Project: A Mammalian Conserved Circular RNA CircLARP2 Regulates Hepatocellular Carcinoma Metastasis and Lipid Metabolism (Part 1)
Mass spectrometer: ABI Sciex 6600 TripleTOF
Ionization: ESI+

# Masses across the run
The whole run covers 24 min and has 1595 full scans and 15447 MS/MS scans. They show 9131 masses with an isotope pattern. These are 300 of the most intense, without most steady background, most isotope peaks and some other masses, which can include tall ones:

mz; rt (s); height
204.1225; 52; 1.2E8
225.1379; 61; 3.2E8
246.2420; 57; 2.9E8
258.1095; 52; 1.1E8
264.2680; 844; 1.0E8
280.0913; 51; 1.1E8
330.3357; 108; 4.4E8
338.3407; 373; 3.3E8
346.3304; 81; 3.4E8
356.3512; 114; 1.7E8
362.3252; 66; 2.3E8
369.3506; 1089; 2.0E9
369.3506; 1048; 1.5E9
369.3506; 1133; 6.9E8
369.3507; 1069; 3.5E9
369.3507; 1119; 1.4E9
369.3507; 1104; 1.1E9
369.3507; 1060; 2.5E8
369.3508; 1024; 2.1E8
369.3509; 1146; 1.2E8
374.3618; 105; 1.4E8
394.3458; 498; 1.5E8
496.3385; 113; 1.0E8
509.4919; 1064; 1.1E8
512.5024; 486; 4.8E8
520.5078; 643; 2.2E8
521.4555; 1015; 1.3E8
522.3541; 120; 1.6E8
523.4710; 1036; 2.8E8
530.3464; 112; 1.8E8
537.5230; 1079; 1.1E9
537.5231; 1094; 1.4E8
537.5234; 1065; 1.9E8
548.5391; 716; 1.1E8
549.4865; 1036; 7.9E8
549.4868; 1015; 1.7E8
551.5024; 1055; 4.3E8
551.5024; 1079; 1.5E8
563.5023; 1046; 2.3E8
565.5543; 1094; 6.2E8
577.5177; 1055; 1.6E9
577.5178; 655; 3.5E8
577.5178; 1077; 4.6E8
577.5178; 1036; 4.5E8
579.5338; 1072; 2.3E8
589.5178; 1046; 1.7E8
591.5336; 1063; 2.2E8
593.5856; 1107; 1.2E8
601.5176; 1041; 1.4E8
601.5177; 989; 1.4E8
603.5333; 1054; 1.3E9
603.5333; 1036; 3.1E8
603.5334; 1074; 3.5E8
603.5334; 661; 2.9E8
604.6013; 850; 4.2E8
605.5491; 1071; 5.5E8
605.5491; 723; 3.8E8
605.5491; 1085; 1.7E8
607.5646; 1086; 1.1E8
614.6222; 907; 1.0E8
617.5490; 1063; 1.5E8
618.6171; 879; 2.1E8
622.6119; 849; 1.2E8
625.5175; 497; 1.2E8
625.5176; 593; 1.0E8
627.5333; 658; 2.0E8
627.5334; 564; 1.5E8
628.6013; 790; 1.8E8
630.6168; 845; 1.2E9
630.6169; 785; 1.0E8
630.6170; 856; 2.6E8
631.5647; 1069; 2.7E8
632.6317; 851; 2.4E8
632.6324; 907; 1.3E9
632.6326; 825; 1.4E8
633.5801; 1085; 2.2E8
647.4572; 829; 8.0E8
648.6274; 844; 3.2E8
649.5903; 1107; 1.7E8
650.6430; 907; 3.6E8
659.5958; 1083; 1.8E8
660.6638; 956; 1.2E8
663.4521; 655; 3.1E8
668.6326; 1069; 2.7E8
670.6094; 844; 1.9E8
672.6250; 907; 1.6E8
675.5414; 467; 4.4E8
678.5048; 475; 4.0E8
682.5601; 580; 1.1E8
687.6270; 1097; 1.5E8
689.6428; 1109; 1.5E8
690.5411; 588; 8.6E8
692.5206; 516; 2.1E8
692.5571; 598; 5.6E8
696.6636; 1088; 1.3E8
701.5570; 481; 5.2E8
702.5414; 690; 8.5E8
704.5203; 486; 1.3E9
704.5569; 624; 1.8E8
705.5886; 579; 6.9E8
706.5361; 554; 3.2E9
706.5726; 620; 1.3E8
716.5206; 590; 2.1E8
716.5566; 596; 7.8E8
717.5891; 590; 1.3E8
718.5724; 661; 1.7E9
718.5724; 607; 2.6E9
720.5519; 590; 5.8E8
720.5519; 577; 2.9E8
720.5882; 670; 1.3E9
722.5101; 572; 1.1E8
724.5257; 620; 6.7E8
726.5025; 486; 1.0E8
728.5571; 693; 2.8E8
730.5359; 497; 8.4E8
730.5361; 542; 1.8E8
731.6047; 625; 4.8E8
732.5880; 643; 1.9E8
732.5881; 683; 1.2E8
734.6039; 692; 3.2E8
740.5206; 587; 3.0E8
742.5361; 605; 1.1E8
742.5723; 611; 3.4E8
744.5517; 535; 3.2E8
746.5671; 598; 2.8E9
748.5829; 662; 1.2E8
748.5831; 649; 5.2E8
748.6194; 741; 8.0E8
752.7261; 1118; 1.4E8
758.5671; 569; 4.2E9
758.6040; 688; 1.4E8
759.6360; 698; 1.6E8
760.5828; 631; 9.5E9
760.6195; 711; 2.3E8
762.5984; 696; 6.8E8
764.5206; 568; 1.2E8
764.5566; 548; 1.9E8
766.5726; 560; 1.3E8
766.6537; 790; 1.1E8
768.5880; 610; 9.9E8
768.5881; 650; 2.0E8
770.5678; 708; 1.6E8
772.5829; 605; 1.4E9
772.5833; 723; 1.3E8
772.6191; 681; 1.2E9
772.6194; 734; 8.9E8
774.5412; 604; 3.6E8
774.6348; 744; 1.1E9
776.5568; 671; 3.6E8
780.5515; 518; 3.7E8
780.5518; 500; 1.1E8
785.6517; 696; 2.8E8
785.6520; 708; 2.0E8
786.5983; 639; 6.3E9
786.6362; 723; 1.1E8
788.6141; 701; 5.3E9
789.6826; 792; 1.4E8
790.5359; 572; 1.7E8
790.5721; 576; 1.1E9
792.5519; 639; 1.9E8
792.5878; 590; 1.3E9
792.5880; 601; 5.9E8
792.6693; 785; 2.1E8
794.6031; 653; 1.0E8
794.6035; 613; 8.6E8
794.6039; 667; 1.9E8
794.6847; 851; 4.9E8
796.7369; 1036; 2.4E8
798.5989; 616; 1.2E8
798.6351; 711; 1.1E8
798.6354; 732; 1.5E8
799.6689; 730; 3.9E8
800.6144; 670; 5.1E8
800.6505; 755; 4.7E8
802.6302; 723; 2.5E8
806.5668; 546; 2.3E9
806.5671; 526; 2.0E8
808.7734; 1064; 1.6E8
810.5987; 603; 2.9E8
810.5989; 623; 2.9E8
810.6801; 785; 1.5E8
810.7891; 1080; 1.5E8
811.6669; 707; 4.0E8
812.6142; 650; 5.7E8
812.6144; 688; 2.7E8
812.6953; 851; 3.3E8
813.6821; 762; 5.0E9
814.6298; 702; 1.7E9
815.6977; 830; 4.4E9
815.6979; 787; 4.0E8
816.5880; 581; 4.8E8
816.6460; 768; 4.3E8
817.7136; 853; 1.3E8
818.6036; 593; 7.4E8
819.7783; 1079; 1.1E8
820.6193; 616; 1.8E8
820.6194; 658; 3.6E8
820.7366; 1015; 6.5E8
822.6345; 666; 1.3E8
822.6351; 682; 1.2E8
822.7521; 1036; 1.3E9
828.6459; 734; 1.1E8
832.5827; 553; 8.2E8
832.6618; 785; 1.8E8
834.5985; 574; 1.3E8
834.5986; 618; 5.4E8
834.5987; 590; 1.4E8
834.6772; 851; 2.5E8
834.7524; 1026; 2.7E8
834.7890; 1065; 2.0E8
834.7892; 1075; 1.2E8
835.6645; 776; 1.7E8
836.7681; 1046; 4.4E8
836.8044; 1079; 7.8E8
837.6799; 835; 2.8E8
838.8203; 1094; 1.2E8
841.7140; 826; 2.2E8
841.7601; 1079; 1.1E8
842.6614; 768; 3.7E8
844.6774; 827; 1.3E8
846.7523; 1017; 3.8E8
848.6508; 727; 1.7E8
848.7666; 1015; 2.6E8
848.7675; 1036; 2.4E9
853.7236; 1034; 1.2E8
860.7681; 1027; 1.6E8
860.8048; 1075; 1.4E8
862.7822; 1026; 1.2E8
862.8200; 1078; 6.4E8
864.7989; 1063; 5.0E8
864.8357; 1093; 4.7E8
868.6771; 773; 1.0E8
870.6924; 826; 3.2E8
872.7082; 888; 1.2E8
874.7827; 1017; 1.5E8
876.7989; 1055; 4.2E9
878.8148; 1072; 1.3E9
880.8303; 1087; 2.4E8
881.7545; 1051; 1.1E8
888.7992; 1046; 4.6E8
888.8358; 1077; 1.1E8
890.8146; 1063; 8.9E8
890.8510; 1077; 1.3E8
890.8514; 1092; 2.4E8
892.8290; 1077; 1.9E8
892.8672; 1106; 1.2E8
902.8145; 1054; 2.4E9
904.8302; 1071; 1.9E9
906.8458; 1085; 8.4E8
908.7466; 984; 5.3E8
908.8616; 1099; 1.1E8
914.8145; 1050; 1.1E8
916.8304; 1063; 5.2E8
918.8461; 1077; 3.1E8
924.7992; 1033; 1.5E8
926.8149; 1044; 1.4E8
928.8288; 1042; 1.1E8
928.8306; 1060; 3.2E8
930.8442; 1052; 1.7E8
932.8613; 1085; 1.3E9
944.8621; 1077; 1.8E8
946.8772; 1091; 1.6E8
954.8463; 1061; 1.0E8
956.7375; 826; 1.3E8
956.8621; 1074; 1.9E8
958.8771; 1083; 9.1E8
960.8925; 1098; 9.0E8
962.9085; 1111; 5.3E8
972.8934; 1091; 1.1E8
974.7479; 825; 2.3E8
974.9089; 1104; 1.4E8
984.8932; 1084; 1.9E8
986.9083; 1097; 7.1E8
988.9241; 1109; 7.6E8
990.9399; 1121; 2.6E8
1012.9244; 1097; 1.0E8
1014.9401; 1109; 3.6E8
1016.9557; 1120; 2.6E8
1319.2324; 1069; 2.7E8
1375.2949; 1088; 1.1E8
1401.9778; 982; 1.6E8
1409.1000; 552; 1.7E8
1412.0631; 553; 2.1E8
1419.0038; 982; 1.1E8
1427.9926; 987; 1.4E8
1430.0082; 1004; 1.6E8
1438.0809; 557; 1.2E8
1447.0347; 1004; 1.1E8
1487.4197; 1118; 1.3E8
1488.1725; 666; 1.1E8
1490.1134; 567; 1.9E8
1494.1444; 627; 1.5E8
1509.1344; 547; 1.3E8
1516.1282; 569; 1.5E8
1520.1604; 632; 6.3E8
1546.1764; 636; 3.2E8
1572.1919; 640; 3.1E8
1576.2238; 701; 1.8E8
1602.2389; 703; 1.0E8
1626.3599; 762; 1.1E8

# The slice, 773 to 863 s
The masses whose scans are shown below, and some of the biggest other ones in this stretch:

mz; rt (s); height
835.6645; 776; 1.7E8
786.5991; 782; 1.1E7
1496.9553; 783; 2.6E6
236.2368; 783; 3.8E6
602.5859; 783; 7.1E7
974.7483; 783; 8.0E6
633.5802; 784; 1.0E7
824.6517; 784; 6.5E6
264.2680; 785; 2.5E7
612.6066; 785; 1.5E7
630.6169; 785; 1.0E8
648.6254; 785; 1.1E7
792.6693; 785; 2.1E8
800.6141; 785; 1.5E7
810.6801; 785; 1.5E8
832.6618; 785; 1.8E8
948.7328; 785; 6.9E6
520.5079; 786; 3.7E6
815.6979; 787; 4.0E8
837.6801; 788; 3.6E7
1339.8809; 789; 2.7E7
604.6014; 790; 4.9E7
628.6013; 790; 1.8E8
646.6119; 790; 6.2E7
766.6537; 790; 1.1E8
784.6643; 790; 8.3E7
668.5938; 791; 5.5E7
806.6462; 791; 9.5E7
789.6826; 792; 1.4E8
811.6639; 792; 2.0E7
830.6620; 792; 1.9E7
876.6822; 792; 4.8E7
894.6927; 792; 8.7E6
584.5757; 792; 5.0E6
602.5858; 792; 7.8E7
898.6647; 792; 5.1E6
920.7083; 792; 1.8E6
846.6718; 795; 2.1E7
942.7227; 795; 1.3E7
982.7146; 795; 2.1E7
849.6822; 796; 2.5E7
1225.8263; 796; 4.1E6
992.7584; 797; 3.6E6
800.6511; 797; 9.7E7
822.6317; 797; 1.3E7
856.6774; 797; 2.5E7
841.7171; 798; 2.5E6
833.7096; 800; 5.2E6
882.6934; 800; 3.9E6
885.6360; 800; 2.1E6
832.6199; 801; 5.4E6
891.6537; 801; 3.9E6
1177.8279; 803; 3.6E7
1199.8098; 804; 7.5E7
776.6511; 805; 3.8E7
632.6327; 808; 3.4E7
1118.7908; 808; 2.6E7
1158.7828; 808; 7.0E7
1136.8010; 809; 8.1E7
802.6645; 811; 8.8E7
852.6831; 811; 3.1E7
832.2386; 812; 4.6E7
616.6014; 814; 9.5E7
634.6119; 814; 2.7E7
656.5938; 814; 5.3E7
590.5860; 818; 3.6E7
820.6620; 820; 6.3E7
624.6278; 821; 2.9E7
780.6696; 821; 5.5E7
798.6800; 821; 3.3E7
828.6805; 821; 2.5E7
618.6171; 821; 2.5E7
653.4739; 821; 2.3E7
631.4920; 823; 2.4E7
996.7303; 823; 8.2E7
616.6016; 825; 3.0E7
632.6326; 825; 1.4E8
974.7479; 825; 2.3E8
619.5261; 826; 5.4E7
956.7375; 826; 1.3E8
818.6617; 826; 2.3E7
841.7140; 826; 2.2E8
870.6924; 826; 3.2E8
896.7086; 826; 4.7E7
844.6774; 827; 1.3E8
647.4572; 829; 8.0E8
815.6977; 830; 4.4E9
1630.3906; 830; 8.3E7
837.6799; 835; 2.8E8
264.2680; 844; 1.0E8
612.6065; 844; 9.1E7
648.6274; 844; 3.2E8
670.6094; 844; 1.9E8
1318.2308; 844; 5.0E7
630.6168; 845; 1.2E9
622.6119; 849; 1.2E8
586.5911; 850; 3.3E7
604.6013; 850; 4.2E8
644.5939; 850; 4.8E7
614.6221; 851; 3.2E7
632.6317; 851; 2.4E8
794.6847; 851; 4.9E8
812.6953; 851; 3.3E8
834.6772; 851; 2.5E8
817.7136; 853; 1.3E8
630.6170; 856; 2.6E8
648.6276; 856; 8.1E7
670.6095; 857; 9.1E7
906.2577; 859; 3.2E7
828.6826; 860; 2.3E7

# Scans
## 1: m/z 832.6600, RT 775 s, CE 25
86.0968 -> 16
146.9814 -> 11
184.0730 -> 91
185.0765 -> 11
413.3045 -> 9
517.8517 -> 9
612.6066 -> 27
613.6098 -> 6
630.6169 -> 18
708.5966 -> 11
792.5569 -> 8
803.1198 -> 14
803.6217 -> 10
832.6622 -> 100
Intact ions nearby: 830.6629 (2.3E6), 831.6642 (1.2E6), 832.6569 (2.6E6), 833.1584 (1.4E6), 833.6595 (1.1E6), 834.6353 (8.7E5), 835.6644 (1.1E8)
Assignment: Low-mass fragments fit 86.0968 C5H12N+.

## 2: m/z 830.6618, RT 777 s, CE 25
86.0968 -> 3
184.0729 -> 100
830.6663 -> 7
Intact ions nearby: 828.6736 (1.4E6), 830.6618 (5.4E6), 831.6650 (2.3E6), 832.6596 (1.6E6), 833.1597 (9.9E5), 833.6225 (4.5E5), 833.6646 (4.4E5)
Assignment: Composition C47H93NO8P+; not identified further. Confidence 1.00.
Fragment ions: 830.6663 = precursor; 184.0729 = C5H15NO4P+

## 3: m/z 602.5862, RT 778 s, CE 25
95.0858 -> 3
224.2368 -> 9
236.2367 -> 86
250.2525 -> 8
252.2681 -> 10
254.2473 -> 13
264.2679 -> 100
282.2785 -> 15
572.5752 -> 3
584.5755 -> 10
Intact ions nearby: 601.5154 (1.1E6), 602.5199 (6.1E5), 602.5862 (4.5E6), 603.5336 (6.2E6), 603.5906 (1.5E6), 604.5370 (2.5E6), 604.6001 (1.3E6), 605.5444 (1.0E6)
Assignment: Composition C40H76NO2+; not identified further. Confidence 0.99.
Fragment ions: 584.5755 = C40H74NO+ (H2O lost); 282.2785 = C18H36NO+; 264.2679 = C18H34N+; 254.2473 = C16H32NO+; 252.2681 = C17H34N+; 250.2525 = C17H32N+; 236.2367 = C16H30N+; 224.2368 = C15H30N+

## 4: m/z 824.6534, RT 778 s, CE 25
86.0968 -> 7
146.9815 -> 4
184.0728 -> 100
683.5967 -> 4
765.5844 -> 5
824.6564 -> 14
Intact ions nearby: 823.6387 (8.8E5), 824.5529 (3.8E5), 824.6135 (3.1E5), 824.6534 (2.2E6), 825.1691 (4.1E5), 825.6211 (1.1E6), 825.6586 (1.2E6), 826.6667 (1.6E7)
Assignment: Lipid PC O-40:4 (C48H90NO7P, [M+H]+); chains and positions are not fixed. Confidence 0.92.
Fragment ions: 824.6564 = precursor; 683.5967 = C45H79O4+; 184.0728 = C5H15NO4P+; 86.0968 = C5H12N+

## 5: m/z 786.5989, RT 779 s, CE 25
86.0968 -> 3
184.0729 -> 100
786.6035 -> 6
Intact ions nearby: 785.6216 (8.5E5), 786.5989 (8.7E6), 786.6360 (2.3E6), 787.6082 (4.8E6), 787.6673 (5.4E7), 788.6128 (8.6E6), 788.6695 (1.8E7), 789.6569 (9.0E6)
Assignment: Composition C44H85NO8P+; not identified further. Confidence 1.00.
Fragment ions: 786.6035 = precursor; 184.0729 = C5H15NO4P+

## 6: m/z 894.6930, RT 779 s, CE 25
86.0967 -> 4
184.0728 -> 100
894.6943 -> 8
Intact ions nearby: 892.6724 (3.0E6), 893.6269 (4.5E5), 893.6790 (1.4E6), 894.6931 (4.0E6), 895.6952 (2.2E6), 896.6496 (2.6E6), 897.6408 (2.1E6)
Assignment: Level 3: PC 44:4 | C52H96NO8P | [M+H]+.
Fragment ions: 894.6943 = precursor; 184.0728 = C5H15NO4P+

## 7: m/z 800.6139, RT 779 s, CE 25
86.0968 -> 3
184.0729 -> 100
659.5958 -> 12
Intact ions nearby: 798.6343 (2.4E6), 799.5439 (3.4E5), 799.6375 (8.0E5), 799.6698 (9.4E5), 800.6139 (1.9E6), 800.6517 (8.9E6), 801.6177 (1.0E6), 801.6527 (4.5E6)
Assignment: Composition C45H87NO8P+; not identified further. Confidence 0.98.
Fragment ions: 659.5958 = C43H79O4+; 184.0729 = C5H15NO4P+

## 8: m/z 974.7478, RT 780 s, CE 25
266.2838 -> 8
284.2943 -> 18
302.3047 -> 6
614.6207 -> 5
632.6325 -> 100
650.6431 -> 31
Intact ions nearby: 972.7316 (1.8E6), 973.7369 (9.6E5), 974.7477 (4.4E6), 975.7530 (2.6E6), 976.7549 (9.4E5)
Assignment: A weak lead: Hex2Cer 42:1;O2, C54H103NO13, [M+H]+. Confidence 0.51.
Fragment ions: 650.6431 = C42H84NO3+; 632.6325 = C42H82NO2+; 302.3047 = C18H40NO2+; 284.2943 = C18H38NO+; 266.2838 = C18H36N+

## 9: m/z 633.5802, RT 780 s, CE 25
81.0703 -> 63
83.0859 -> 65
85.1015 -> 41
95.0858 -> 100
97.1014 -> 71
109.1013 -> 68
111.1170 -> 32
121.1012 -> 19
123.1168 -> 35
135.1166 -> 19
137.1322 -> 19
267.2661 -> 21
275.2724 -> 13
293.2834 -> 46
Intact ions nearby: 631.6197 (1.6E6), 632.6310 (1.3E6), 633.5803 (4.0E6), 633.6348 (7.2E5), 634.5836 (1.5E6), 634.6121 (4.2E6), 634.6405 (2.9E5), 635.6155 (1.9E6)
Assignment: Composition C41H77O4+; not identified further. Confidence 0.94.
Fragment ions: 293.2834 = C20H37O+; 137.1322 = C10H17+; 135.1166 = C10H15+; 123.1168 = C9H15+; 121.1012 = C9H13+; 111.1170 = C8H15+; 109.1013 = C8H13+; 97.1014 = C7H13+; 95.0858 = C7H11+; 85.1015 = C6H13+; 83.0859 = C6H11+; 81.0703 = C6H9+

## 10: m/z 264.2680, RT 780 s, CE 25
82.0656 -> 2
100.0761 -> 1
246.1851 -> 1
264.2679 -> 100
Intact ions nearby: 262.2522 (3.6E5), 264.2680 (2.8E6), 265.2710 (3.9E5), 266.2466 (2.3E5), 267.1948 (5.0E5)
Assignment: Composition C18H34N+; not identified further. Possibly formed in the source. Confidence 0.95.
Fragment ions: 264.2679 = precursor; 82.0656 = C5H8N+

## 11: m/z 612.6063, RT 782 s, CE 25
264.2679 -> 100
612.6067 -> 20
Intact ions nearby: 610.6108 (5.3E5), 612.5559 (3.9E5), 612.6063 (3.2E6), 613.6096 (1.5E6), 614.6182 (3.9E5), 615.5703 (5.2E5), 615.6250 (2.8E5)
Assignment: A weak lead: Cer 42:2;O2, C42H81NO3, [M+H-2H2O]+. This ion alone may not settle the call. Confidence 0.55.
Fragment ions: 612.6067 = precursor; 264.2679 = C18H34N+

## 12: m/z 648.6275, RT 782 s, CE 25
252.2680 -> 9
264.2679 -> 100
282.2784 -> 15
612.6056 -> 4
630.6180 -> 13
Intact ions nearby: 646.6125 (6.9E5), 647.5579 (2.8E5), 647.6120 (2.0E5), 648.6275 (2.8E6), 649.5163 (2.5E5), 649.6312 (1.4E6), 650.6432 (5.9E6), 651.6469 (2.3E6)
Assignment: Elutes with scan 11, and the two masses fit one molecule, C42H81NO3, as [M+H-2H2O]+ there and [M+H]+ here. Lipid: Cer 18:1;O2/24:1 (C42H81NO3, [M+H]+). Double-bond positions are not determined.
Fragment ions: 630.6180 = C42H80NO2+ (H2O lost); 282.2784 = C18H36NO+; 264.2679 = C18H34N+; 252.2680 = C17H34N+

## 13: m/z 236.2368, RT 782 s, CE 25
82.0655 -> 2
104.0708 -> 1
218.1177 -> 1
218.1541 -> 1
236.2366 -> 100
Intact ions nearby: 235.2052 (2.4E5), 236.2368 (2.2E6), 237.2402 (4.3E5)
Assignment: Comes out with scan 3, whose fragments include this mass, so it may be a piece formed before the scan. Without that clue: Best ion formula, uncertain: C16H30N+.

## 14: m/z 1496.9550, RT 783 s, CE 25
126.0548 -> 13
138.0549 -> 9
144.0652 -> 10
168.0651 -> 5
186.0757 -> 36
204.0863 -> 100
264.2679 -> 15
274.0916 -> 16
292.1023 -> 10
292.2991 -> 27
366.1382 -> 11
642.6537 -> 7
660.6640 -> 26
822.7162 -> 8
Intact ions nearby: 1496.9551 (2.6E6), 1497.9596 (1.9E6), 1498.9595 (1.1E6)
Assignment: Tentatively GM2 d20:1/24:0, CCCCCCCCCCCCCCCC=CC(O)C(COC1OC(CO)C(OC2OC(CO)C(OC3OC(CO)C(O)C(O)C3NC(C)=O)C(OC3(C(=O)O)CC(O)C(NC(C)=O)C(C(O)C(O)CO)O3)C2O)C(O)C1O)NC(=O)CCCCCCCCCCCCCCCCCCCCCCC or a related isomer (C75H137N3O26, [M+H]+). Confidence 0.52.
Candidates for C75H137N3O26 [M+H]+, with the chance of each: GM2 d20:1/24:0, CCCCCCCCCCCCCCCC=CC(O)C(COC1OC(CO)C(OC2OC(CO)C(OC3OC(CO)C(O)C(O)C3NC(C)=O)C(OC3(C(=O)O)CC(O)C(NC(C)=O)C(C(O)C(O)CO)O3)C2O)C(O)C1O)NC(=O)CCCCCCCCCCCCCCCCCCCCCCC (40%); GM2 d18:1/26:0, CCCCCCCCCCCCCC=CC(O)C(COC1OC(CO)C(OC2OC(CO)C(OC3OC(CO)C(O)C(O)C3NC(C)=O)C(OC3(C(=O)O)CC(O)C(NC(C)=O)C(C(O)C(O)CO)O3)C2O)C(O)C1O)NC(=O)CCCCCCCCCCCCCCCCCCCCCCCCC (10%); other (50%)
Fragment ions: 292.2991 = C20H38N+; 292.1023 = C11H18NO8+; 274.0916 = C11H16NO7+; 264.2679 = C18H34N+; 204.0863 = C8H14NO5+; 186.0757 = C8H12NO4+; 168.0651 = C8H10NO3+; 144.0652 = C6H10NO3+; 138.0549 = C7H8NO2+; 126.0548 = C6H8NO2+

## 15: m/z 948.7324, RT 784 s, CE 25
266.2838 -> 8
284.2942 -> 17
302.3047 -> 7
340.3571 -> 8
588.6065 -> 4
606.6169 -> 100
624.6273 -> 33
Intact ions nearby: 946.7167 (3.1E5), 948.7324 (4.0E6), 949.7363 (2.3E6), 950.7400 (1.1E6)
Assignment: A weak lead: Hex2Cer 40:0;O2, C52H101NO13, [M+H]+. Confidence 0.56.
Fragment ions: 624.6273 = C40H82NO3+; 606.6169 = C40H80NO2+; 588.6065 = C40H78NO+; 340.3571 = C22H46NO+; 302.3047 = C18H40NO2+; 284.2942 = C18H38NO+; 266.2838 = C18H36N+

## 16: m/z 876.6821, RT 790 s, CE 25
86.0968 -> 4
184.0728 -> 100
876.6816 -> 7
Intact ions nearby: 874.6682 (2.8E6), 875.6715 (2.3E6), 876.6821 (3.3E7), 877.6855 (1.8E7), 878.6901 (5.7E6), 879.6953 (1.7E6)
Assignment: Probably PC O-44:6, C52H94NO7P, as [M+H]+. Confidence 0.88.
Fragment ions: 876.6816 = precursor; 184.0728 = C5H15NO4P+

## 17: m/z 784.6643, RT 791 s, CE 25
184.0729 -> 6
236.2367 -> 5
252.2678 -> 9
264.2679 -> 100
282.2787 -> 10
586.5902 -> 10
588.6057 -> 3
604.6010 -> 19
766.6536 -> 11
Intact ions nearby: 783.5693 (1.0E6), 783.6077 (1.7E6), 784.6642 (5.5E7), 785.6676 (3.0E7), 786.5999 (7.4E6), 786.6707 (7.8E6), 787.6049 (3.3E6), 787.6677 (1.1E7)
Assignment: HexCer 18:1;O2/22:0, C46H89NO8, [M+H]+; hexosylceramide by its class-specific fragments.
Fragment ions: 766.6536 = C46H88NO7+ (H2O lost); 282.2787 = C18H36NO+; 264.2679 = C18H34N+; 252.2678 = C17H34N+; 236.2367 = C16H30N+

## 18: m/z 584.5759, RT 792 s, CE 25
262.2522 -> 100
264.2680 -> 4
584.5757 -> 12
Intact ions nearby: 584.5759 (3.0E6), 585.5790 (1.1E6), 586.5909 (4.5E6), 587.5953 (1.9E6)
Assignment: Best ion formula, uncertain: C40H74NO+. This ion alone may not settle the call. Confidence 0.75.
Fragment ions: 584.5757 = precursor; 262.2522 = C18H32N+

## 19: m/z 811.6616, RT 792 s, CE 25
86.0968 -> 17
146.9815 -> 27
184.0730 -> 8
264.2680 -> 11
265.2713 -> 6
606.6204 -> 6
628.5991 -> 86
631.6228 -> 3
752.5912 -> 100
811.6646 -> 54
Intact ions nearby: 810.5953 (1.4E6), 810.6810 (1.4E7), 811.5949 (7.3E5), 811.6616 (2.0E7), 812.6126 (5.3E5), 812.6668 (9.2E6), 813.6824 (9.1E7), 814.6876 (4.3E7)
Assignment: Probably SM 40:0;O2, C45H93N2O6P, as [M+Na]+. Confidence 0.75.
Fragment ions: 811.6646 = precursor; 752.5912 = C42H84NNaO6P+ (C3H9N lost); 628.5991 = C40H79NNaO2+; 606.6204 = C40H80NO2+; 264.2680 = C18H34N+; 146.9815 = C2H5NaO4P+; 86.0968 = C5H12N+

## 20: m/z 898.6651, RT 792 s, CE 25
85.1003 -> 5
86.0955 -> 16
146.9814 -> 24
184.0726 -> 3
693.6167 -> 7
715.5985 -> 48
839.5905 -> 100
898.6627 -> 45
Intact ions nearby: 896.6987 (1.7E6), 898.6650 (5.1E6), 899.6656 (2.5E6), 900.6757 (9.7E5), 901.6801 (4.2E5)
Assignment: Elutes with scan 16, and together they fit one molecule, C52H94NO7P, as [M+H]+ there and [M+Na]+ here. A weak lead: PC O-44:6, C52H94NO7P, [M+Na]+. Confidence 0.67.
Fragment ions: 898.6627 = precursor; 839.5905 = C49H85NaO7P+ (C3H9N lost); 146.9814 = C2H5NaO4P+; 86.0955 = C5H12N+; 85.1003 = C6H13+

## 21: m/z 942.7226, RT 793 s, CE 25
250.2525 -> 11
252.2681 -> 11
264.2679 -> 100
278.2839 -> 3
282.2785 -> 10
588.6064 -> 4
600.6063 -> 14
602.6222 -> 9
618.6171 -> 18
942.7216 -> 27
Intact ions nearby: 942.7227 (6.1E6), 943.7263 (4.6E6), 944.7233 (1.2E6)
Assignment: Probably Hex2Cer 41:1;O2, C53H101NO13, as [M+H-H2O]+. Confidence 0.72.
Fragment ions: 942.7216 = precursor; 618.6171 = C41H80NO2+; 602.6222 = C41H80NO+; 600.6063 = C41H78NO+; 282.2785 = C18H36NO+; 264.2679 = C18H34N+; 252.2681 = C17H34N+; 250.2525 = C17H32N+

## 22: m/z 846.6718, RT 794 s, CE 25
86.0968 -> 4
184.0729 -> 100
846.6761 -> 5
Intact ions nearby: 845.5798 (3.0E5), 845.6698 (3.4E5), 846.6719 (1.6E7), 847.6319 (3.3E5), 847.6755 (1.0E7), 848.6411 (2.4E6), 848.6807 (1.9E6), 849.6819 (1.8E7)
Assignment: Best ion formula, uncertain: C49H94NNaO6P+. This ion alone may not settle the call. Confidence 0.80.

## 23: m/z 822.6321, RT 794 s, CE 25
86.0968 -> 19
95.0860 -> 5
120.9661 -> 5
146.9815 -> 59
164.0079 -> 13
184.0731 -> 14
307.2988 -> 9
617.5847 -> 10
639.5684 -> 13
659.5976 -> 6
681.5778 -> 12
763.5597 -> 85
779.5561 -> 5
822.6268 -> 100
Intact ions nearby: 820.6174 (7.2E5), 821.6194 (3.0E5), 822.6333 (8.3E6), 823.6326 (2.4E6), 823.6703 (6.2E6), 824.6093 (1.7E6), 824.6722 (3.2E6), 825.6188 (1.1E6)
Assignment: Losses from the precursor: C3H9N to 763.5597. Low-mass fragments fit 95.0860 C7H11+, 86.0968 C5H12N+.

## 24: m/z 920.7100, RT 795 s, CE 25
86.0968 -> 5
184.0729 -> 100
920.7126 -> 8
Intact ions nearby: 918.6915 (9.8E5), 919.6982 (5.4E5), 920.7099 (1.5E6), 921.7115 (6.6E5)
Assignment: Fragments are those of a phosphatidylcholine. Mass fits PC 46:5, C54H98NO8P, as [M+H]+. Sum composition; the individual chains are not resolved.
Fragment ions: 920.7126 = precursor; 184.0729 = C5H15NO4P+; 86.0968 = C5H12N+

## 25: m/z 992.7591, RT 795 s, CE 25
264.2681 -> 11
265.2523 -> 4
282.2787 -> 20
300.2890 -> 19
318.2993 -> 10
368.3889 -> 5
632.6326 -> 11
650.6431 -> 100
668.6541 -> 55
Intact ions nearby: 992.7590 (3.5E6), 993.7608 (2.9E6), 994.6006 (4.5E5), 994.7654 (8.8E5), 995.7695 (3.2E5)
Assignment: Likely formula C54H105NO14 ([M+H]+, ion C54H106NO14+). Confidence 0.85.
Fragment ions: 668.6541 = C42H86NO4+; 650.6431 = C42H84NO3+; 632.6326 = C42H82NO2+; 368.3889 = C24H50NO+; 300.2890 = C18H38NO2+; 282.2787 = C18H36NO+; 264.2681 = C18H34N+

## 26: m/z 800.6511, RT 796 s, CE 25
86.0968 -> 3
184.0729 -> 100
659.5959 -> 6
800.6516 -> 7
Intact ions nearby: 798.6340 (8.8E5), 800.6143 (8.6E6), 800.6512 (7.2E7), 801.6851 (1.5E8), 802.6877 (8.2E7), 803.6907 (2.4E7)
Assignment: Probably PC O-38:2, C46H90NO7P, as [M+H]+. Confidence 0.86.
Fragment ions: 800.6516 = precursor; 659.5959 = C43H79O4+; 184.0729 = C5H15NO4P+

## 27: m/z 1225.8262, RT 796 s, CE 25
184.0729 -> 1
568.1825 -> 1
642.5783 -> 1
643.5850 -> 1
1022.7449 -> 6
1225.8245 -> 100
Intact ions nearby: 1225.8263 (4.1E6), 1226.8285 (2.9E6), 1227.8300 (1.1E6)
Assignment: Tentatively CCCCCCCCC=CCCCCCCCCCCCCCCCC(=O)NC(COC1OC(CO)C(OC2OC(CO)C(O)C(OC3OC(CO)C(O)C(O)C3NC(C)=O)C2O)C(O)C1O)C(O)C=CCCCCCCCCCCCCC or a related isomer (C64H118N2O18, [M+Na]+). Confidence 0.51.

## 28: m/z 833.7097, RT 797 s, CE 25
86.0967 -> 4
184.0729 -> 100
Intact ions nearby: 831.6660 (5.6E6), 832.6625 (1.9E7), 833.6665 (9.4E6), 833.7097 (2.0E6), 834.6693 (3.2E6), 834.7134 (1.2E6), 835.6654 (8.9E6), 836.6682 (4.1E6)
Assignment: Likely formula C47H97N2O7P ([M+H]+, ion C47H98N2O7P+). Confidence 0.89. The spectrum may be mixed.
Fragment ions: 184.0729 = C5H15NO4P+; 86.0967 = C5H12N+

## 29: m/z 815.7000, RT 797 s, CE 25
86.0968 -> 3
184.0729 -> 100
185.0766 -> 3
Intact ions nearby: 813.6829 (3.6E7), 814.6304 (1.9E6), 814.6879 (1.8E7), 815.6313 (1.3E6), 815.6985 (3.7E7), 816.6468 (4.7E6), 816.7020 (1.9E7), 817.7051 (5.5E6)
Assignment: Lipid SM 42:1;O2 (C47H95N2O6P, [M+H]+); chains and positions are not fixed. Confidence 0.92.
Fragment ions: 184.0729 = C5H15NO4P+

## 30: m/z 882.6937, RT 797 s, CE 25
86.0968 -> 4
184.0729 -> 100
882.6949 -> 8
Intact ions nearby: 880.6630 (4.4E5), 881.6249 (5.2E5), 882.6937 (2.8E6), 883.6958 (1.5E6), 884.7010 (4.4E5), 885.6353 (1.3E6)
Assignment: Best ion formula, uncertain: C51H97NO8P+. Confidence 0.84. Class: Glycerophospholipids.
Fragment ions: 882.6949 = precursor; 184.0729 = C5H15NO4P+; 86.0968 = C5H12N+

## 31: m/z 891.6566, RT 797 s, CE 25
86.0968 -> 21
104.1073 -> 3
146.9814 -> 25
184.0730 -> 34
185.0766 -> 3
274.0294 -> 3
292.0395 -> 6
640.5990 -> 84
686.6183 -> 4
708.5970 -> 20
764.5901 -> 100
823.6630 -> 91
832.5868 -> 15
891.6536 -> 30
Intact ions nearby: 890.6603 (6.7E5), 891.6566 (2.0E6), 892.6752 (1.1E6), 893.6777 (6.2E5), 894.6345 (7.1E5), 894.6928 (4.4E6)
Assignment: Best ion formula, uncertain: C51H92N2O8P+. This ion alone may not settle the call.

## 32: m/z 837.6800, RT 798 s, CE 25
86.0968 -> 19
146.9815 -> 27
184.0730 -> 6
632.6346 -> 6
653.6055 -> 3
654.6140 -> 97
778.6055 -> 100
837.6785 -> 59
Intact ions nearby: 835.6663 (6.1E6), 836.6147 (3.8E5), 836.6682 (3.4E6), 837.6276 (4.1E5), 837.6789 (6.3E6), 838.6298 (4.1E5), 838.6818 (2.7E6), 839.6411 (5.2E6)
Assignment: Comes out with scan 29, and the two masses fit one molecule, C47H95N2O6P, as [M+H]+ there and [M+Na]+ here. So this ion is probably C47H95N2NaO6P+.

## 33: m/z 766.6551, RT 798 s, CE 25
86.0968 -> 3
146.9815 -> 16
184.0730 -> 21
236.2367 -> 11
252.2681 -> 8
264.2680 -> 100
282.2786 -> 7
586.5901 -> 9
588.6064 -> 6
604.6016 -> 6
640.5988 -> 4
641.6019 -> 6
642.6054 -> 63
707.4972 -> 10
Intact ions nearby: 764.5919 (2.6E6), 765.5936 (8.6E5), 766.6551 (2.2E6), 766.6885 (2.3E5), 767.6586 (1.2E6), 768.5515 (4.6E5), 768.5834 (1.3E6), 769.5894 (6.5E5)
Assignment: Elutes with scan 17, and the two masses fit one molecule, C46H89NO8, as [M+H]+ there and [M+H-H2O]+ here. The ion is then C46H88NO7+.
Fragment ions: 642.6054 = C39H80NO5+; 604.6016 = C40H78NO2+; 588.6064 = C40H78NO+; 282.2786 = C18H36NO+; 264.2680 = C18H34N+; 252.2681 = C17H34N+; 236.2367 = C16H30N+

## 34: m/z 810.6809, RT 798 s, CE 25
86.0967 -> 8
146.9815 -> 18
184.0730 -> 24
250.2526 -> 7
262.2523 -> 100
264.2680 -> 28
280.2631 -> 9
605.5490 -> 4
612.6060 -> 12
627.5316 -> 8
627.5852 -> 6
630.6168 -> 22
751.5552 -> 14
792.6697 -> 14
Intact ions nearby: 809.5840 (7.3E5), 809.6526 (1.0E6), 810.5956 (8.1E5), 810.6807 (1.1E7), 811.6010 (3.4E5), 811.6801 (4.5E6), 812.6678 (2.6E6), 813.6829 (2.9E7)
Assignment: Probably HexCer 42:2;O2, C48H91NO8, as [M+H]+. Confidence 0.85.
Fragment ions: 792.6697 = C48H90NO7+ (H2O lost); 630.6168 = C42H80NO2+; 605.5490 = C39H73O4+; 280.2631 = C18H34NO+; 264.2680 = C18H34N+; 262.2523 = C18H32N+; 250.2526 = C17H32N+; 86.0967 = C5H12N+

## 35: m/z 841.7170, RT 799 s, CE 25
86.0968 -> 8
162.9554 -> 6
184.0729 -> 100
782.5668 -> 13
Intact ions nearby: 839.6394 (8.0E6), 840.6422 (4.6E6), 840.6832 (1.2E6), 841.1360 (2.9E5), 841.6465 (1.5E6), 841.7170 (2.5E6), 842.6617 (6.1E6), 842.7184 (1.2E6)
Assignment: Level 3: SM 44:2;O2 | C49H97N2O6P | [M+H]+. Sum composition; the individual chains are not resolved.
Fragment ions: 184.0729 = C5H15NO4P+; 86.0968 = C5H12N+

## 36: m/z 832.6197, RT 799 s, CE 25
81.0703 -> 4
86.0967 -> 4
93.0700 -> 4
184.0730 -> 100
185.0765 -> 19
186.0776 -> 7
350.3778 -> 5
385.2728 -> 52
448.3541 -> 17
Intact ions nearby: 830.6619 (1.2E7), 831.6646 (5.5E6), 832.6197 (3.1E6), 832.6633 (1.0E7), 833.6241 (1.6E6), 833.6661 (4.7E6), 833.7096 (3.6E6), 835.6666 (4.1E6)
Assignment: Composition C49H87NO7P+; not identified further. Confidence 0.96. Class: Glycerophospholipids.
Fragment ions: 448.3541 = C24H51NO4P+; 350.3778 = C24H48N+; 184.0730 = C5H15NO4P+; 86.0967 = C5H12N+

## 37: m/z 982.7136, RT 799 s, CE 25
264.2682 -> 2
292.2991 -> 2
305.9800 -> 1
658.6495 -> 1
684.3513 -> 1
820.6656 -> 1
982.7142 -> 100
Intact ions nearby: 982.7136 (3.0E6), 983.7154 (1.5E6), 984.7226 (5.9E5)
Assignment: Lipid Hex2Cer 41:1;O2 (C53H101NO13, [M+Na]+); chains and positions are not fixed. This ion alone may not settle the call. Confidence 0.93.
Fragment ions: 982.7142 = precursor; 292.2991 = C20H38N+; 264.2682 = C18H34N+

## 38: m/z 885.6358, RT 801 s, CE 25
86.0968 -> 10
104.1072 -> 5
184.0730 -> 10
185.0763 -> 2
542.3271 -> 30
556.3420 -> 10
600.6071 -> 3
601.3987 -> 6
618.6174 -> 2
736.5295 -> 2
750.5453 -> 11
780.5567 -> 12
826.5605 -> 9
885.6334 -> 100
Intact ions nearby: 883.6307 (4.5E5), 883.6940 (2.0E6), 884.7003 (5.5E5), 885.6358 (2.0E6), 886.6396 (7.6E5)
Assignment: Low-mass fragments fit 104.1072 C5H14NO+, 86.0968 C5H12N+.

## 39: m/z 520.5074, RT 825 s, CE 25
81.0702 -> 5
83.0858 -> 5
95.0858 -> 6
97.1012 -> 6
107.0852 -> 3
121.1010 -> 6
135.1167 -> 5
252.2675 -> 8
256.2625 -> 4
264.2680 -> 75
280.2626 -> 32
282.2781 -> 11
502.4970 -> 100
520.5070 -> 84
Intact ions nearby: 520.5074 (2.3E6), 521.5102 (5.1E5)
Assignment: Lipid: Cer 18:1;O2/16:0 (C34H67NO3, [M+H-H2O]+). Double-bond positions are not determined.
Fragment ions: 520.5070 = precursor; 502.4970 = C34H64NO+ (H2O lost); 264.2680 = C18H34N+; 135.1167 = C10H15+; 121.1010 = C9H13+; 97.1012 = C7H13+; 95.0858 = C7H11+; 83.0858 = C6H11+; 81.0702 = C6H9+

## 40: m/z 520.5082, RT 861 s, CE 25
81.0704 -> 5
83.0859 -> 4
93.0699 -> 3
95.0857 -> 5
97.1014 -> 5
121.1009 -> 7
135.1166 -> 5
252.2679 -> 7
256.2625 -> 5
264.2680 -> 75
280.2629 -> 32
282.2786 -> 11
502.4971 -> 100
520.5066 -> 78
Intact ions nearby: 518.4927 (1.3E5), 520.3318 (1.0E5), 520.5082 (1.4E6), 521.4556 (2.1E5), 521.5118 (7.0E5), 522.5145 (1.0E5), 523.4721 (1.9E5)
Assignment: Cer 18:1;O2/16:0, C34H67NO3, [M+H-H2O]+; ceramide by its class-specific fragments. Double-bond positions are not determined.
Fragment ions: 520.5066 = precursor; 502.4971 = C34H64NO+ (H2O lost); 282.2786 = C18H36NO+; 280.2629 = C18H34NO+; 264.2680 = C18H34N+; 252.2679 = C17H34N+; 135.1166 = C10H15+; 121.1009 = C9H13+; 97.1014 = C7H13+; 95.0857 = C7H11+; 83.0859 = C6H11+; 81.0704 = C6H9+

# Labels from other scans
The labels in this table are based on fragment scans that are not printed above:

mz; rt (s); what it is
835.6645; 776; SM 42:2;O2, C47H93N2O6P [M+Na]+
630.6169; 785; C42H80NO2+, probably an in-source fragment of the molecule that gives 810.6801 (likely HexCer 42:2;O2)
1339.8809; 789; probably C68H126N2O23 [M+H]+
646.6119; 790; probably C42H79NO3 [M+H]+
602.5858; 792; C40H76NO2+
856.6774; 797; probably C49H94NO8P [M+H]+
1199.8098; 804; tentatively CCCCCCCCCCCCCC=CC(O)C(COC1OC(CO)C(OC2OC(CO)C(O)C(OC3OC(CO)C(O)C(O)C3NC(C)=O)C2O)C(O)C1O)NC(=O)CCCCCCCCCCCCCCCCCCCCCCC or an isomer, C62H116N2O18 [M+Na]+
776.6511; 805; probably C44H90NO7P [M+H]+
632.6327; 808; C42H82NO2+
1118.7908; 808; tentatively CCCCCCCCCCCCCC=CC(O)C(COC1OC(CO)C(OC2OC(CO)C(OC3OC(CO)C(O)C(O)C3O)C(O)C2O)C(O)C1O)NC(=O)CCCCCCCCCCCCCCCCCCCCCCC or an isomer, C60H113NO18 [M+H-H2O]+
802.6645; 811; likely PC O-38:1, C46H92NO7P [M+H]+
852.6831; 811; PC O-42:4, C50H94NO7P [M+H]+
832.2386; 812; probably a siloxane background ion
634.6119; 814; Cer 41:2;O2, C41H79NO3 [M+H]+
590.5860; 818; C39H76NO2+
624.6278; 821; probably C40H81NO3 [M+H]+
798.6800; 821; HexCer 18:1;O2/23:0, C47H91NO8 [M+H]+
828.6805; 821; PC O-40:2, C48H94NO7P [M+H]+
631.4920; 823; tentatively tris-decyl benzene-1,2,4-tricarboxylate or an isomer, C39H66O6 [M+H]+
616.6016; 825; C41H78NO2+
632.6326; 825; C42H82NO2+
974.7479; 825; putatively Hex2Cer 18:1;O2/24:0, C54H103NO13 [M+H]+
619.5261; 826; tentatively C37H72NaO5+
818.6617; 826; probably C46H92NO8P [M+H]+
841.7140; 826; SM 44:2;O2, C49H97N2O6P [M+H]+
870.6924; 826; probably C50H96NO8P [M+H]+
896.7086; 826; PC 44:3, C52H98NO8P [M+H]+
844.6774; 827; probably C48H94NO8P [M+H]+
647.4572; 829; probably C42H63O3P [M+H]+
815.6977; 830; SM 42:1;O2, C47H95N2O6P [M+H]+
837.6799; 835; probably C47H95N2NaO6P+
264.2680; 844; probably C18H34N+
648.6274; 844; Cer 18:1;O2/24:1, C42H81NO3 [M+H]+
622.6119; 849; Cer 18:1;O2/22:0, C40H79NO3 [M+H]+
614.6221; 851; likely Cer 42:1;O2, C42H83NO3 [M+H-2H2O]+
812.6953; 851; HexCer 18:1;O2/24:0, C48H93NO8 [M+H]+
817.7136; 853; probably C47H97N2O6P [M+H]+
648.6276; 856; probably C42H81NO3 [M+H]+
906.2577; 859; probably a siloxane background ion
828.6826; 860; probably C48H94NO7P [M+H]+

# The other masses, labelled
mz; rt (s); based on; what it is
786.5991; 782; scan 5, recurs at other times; C44H85NO8P+ (perhaps background, or a peak's tail)
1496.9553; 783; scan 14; tentatively GM2 d20:1/24:0 or an isomer, C75H137N3O26 [M+H]+
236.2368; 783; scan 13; tentatively C16H30N+
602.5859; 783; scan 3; C40H76NO2+
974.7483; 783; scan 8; tentatively Hex2Cer 42:1;O2, C54H103NO13 [M+H]+
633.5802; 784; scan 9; C41H77O4+
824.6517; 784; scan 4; PC O-40:4, C48H90NO7P [M+H]+
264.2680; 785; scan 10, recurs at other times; C18H34N+ (perhaps background, or a peak's tail)
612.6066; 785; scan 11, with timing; tentatively Cer 42:2;O2, C42H81NO3 [M+H-2H2O]+, though it may just be an in-source fragment of the molecule that gives 810.6801 (likely HexCer 42:2;O2)
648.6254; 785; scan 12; Cer 18:1;O2/24:1, C42H81NO3 [M+H]+
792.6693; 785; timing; probably [M+H-H2O]+ of the molecule that gives 810.6801 (likely HexCer 42:2;O2)
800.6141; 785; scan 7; C45H87NO8P+
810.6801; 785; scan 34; likely HexCer 42:2;O2, C48H91NO8 [M+H]+
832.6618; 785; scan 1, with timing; probably [M+Na]+ of the molecule that gives 810.6801 (likely HexCer 42:2;O2)
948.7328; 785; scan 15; tentatively Hex2Cer 40:0;O2, C52H101NO13 [M+H]+
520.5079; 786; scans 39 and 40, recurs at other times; Cer 18:1;O2/16:0, C34H67NO3 [M+H-H2O]+ (perhaps background, or a peak's tail)
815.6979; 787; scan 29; SM 42:1;O2, C47H95N2O6P [M+H]+
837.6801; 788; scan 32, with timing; probably [M+Na]+ of the molecule that gives 815.6979 (SM 42:1;O2)
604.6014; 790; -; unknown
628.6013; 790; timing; probably [M+H-H2O]+ of the molecule that gives 646.6119 (C42H79NO3)
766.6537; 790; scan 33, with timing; probably [M+H-H2O]+ of the molecule that gives 784.6643 (HexCer 18:1;O2/22:0)
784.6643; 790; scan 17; HexCer 18:1;O2/22:0, C46H89NO8 [M+H]+
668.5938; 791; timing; probably [M+Na]+ of the molecule that gives 646.6119 (C42H79NO3)
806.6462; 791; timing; probably [M+Na]+ of the molecule that gives 784.6643 (HexCer 18:1;O2/22:0)
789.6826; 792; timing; probably [M+H]+ of the molecule that gives 811.6639 (likely SM 40:0;O2)
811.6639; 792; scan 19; likely SM 40:0;O2, C45H93N2O6P [M+Na]+
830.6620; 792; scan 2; C47H93NO8P+
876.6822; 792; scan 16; likely PC O-44:6, C52H94NO7P [M+H]+
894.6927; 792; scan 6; PC 44:4, C52H96NO8P [M+H]+
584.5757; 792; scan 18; tentatively C40H74NO+
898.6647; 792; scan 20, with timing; probably [M+Na]+ of the molecule that gives 876.6822 (likely PC O-44:6)
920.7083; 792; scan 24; PC 46:5, C54H98NO8P [M+H]+
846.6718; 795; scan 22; tentatively C49H94NNaO6P+
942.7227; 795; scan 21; likely Hex2Cer 41:1;O2, C53H101NO13 [M+H-H2O]+
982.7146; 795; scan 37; likely Hex2Cer 41:1;O2, C53H101NO13 [M+Na]+
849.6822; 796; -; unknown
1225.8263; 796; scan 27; tentatively CCCCCCCCC=CCCCCCCCCCCCCCCCC(=O)NC(COC1OC(CO)C(OC2OC(CO)C(O)C(OC3OC(CO)C(O)C(O)C3NC(C)=O)C2O)C(O)C1O)C(O)C=CCCCCCCCCCCCCC or an isomer, C64H118N2O18 [M+Na]+
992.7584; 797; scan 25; probably C54H105NO14 [M+H]+
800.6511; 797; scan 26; likely PC O-38:2, C46H90NO7P [M+H]+
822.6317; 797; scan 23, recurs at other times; unknown (perhaps background, or a peak's tail)
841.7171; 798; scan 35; SM 44:2;O2, C49H97N2O6P [M+H]+
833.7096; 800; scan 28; probably C47H97N2O7P [M+H]+ (the spectrum may be mixed)
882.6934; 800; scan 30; tentatively C51H97NO8P+
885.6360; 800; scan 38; unknown
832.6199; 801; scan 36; C49H87NO7P+
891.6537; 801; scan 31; tentatively C51H92N2O8P+
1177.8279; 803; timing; probably [M+H]+ of the molecule that gives 1199.8098 (C62H116N2O18)
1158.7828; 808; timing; probably [M+Na]+ of the molecule that gives 1118.7908 (C60H113NO18)
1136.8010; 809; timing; probably [M+H]+ of the molecule that gives 1118.7908 (C60H113NO18)
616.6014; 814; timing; probably [M+H-H2O]+ of the molecule that gives 634.6119 (Cer 41:2;O2)
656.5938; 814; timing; probably [M+Na]+ of the molecule that gives 634.6119 (Cer 41:2;O2)
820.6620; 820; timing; probably [M+Na]+ of the molecule that gives 798.6800 (HexCer 18:1;O2/23:0)
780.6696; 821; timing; probably [M+H-H2O]+ of the molecule that gives 798.6800 (HexCer 18:1;O2/23:0)
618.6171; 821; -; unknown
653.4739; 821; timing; probably [M+Na]+ of the molecule that gives 631.4920 (tentatively tris-decyl benzene-1,2,4-tricarboxylate or an isomer)
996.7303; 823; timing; probably [M+Na]+ of the molecule that gives 974.7479 (putatively Hex2Cer 18:1;O2/24:0)
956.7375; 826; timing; probably [M+H-H2O]+ of the molecule that gives 974.7479 (putatively Hex2Cer 18:1;O2/24:0)
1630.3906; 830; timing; probably [2M+H]+ of the molecule that gives 815.6977 (SM 42:1;O2)
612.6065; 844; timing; probably [M+H-2H2O]+ of the molecule that gives 648.6274 (Cer 18:1;O2/24:1)
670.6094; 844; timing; probably [M+Na]+ of the molecule that gives 648.6274 (Cer 18:1;O2/24:1)
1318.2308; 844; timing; probably [2M+Na]+ of the molecule that gives 648.6274 (Cer 18:1;O2/24:1)
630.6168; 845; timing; probably [M+H-H2O]+ of the molecule that gives 648.6274 (Cer 18:1;O2/24:1)
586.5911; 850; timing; probably [M+H-2H2O]+ of the molecule that gives 622.6119 (Cer 18:1;O2/22:0)
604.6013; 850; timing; probably [M+H-H2O]+ of the molecule that gives 622.6119 (Cer 18:1;O2/22:0)
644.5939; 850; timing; probably [M+Na]+ of the molecule that gives 622.6119 (Cer 18:1;O2/22:0)
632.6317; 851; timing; probably [M+H-H2O]+ of the molecule that gives 614.6221 (likely Cer 42:1;O2)
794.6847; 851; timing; probably [M+H-H2O]+ of the molecule that gives 812.6953 (HexCer 18:1;O2/24:0)
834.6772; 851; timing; probably [M+Na]+ of the molecule that gives 812.6953 (HexCer 18:1;O2/24:0)
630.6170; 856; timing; probably [M+H-H2O]+ of the molecule that gives 648.6276 (C42H81NO3)
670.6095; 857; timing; probably [M+Na]+ of the molecule that gives 648.6276 (C42H81NO3)

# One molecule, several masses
- At 785 s, 4 masses probably come from one molecule, likely HexCer 42:2;O2 (C48H91NO8): 810.6801 [M+H]+, 832.6618 [M+Na]+, 792.6693 [M+H-H2O]+ and 630.6169 fragment.
- At 787 s, 2 masses probably come from one molecule, SM 42:1;O2 (C47H95N2O6P): 815.6979 [M+H]+ and 837.6801 [M+Na]+.
- At 790 s, 3 masses probably come from one molecule, HexCer 18:1;O2/22:0 (C46H89NO8): 784.6643 [M+H]+, 806.6462 [M+Na]+ and 766.6537 [M+H-H2O]+.
- At 790 s, 3 masses probably come from one molecule, C42H79NO3: 646.6119 [M+H]+, 668.5938 [M+Na]+ and 628.6013 [M+H-H2O]+.
- At 792 s, 2 masses probably come from one molecule, likely PC O-44:6 (C52H94NO7P): 876.6822 [M+H]+ and 898.6647 [M+Na]+.
- At 792 s, 2 masses probably come from one molecule, likely SM 40:0;O2 (C45H93N2O6P): 811.6639 [M+Na]+ and 789.6826 [M+H]+.
- At 804 s, 2 masses probably come from one molecule, tentatively CCCCCCCCCCCCCC=CC(O)C(COC1OC(CO)C(OC2OC(CO)C(O)C(OC3OC(CO)C(O)C(O)C3NC(C)=O)C2O)C(O)C1O)NC(=O)CCCCCCCCCCCCCCCCCCCCCCC or an isomer (C62H116N2O18): 1199.8098 [M+Na]+ and 1177.8279 [M+H]+.
- At 808 s, 3 masses probably come from one molecule, tentatively CCCCCCCCCCCCCC=CC(O)C(COC1OC(CO)C(OC2OC(CO)C(OC3OC(CO)C(O)C(O)C3O)C(O)C2O)C(O)C1O)NC(=O)CCCCCCCCCCCCCCCCCCCCCCC or an isomer (C60H113NO18): 1118.7908 [M+H-H2O]+, 1136.8010 [M+H]+ and 1158.7828 [M+Na]+.
- At 814 s, 3 masses probably come from one molecule, Cer 41:2;O2 (C41H79NO3): 634.6119 [M+H]+, 656.5938 [M+Na]+ and 616.6014 [M+H-H2O]+.
- At 821 s, 3 masses probably come from one molecule, HexCer 18:1;O2/23:0 (C47H91NO8): 798.6800 [M+H]+, 820.6620 [M+Na]+ and 780.6696 [M+H-H2O]+.
- At 823 s, 2 masses probably come from one molecule, tentatively tris-decyl benzene-1,2,4-tricarboxylate or an isomer (C39H66O6): 631.4920 [M+H]+ and 653.4739 [M+Na]+.
- At 825 s, 3 masses probably come from one molecule, putatively Hex2Cer 18:1;O2/24:0 (C54H103NO13): 974.7479 [M+H]+, 996.7303 [M+Na]+ and 956.7375 [M+H-H2O]+.
- At 830 s, 2 masses probably come from one molecule, SM 42:1;O2 (C47H95N2O6P): 815.6977 [M+H]+ and 1630.3906 [2M+H]+.
- At 844 s, 5 masses probably come from one molecule, Cer 18:1;O2/24:1 (C42H81NO3): 648.6274 [M+H]+, 670.6094 [M+Na]+, 630.6168 [M+H-H2O]+, 612.6065 [M+H-2H2O]+ and 1318.2308 [2M+Na]+.
- At 849 s, 4 masses probably come from one molecule, Cer 18:1;O2/22:0 (C40H79NO3): 622.6119 [M+H]+, 644.5939 [M+Na]+, 604.6013 [M+H-H2O]+ and 586.5911 [M+H-2H2O]+.
- At 851 s, 3 masses probably come from one molecule, HexCer 18:1;O2/24:0 (C48H93NO8): 812.6953 [M+H]+, 834.6772 [M+Na]+ and 794.6847 [M+H-H2O]+.
- At 851 s, 2 masses probably come from one molecule, likely Cer 42:1;O2 (C42H83NO3): 614.6221 [M+H-2H2O]+ and 632.6317 [M+H-H2O]+.
- At 856 s, 3 masses probably come from one molecule, C42H81NO3: 648.6276 [M+H]+, 670.6095 [M+Na]+ and 630.6170 [M+H-H2O]+.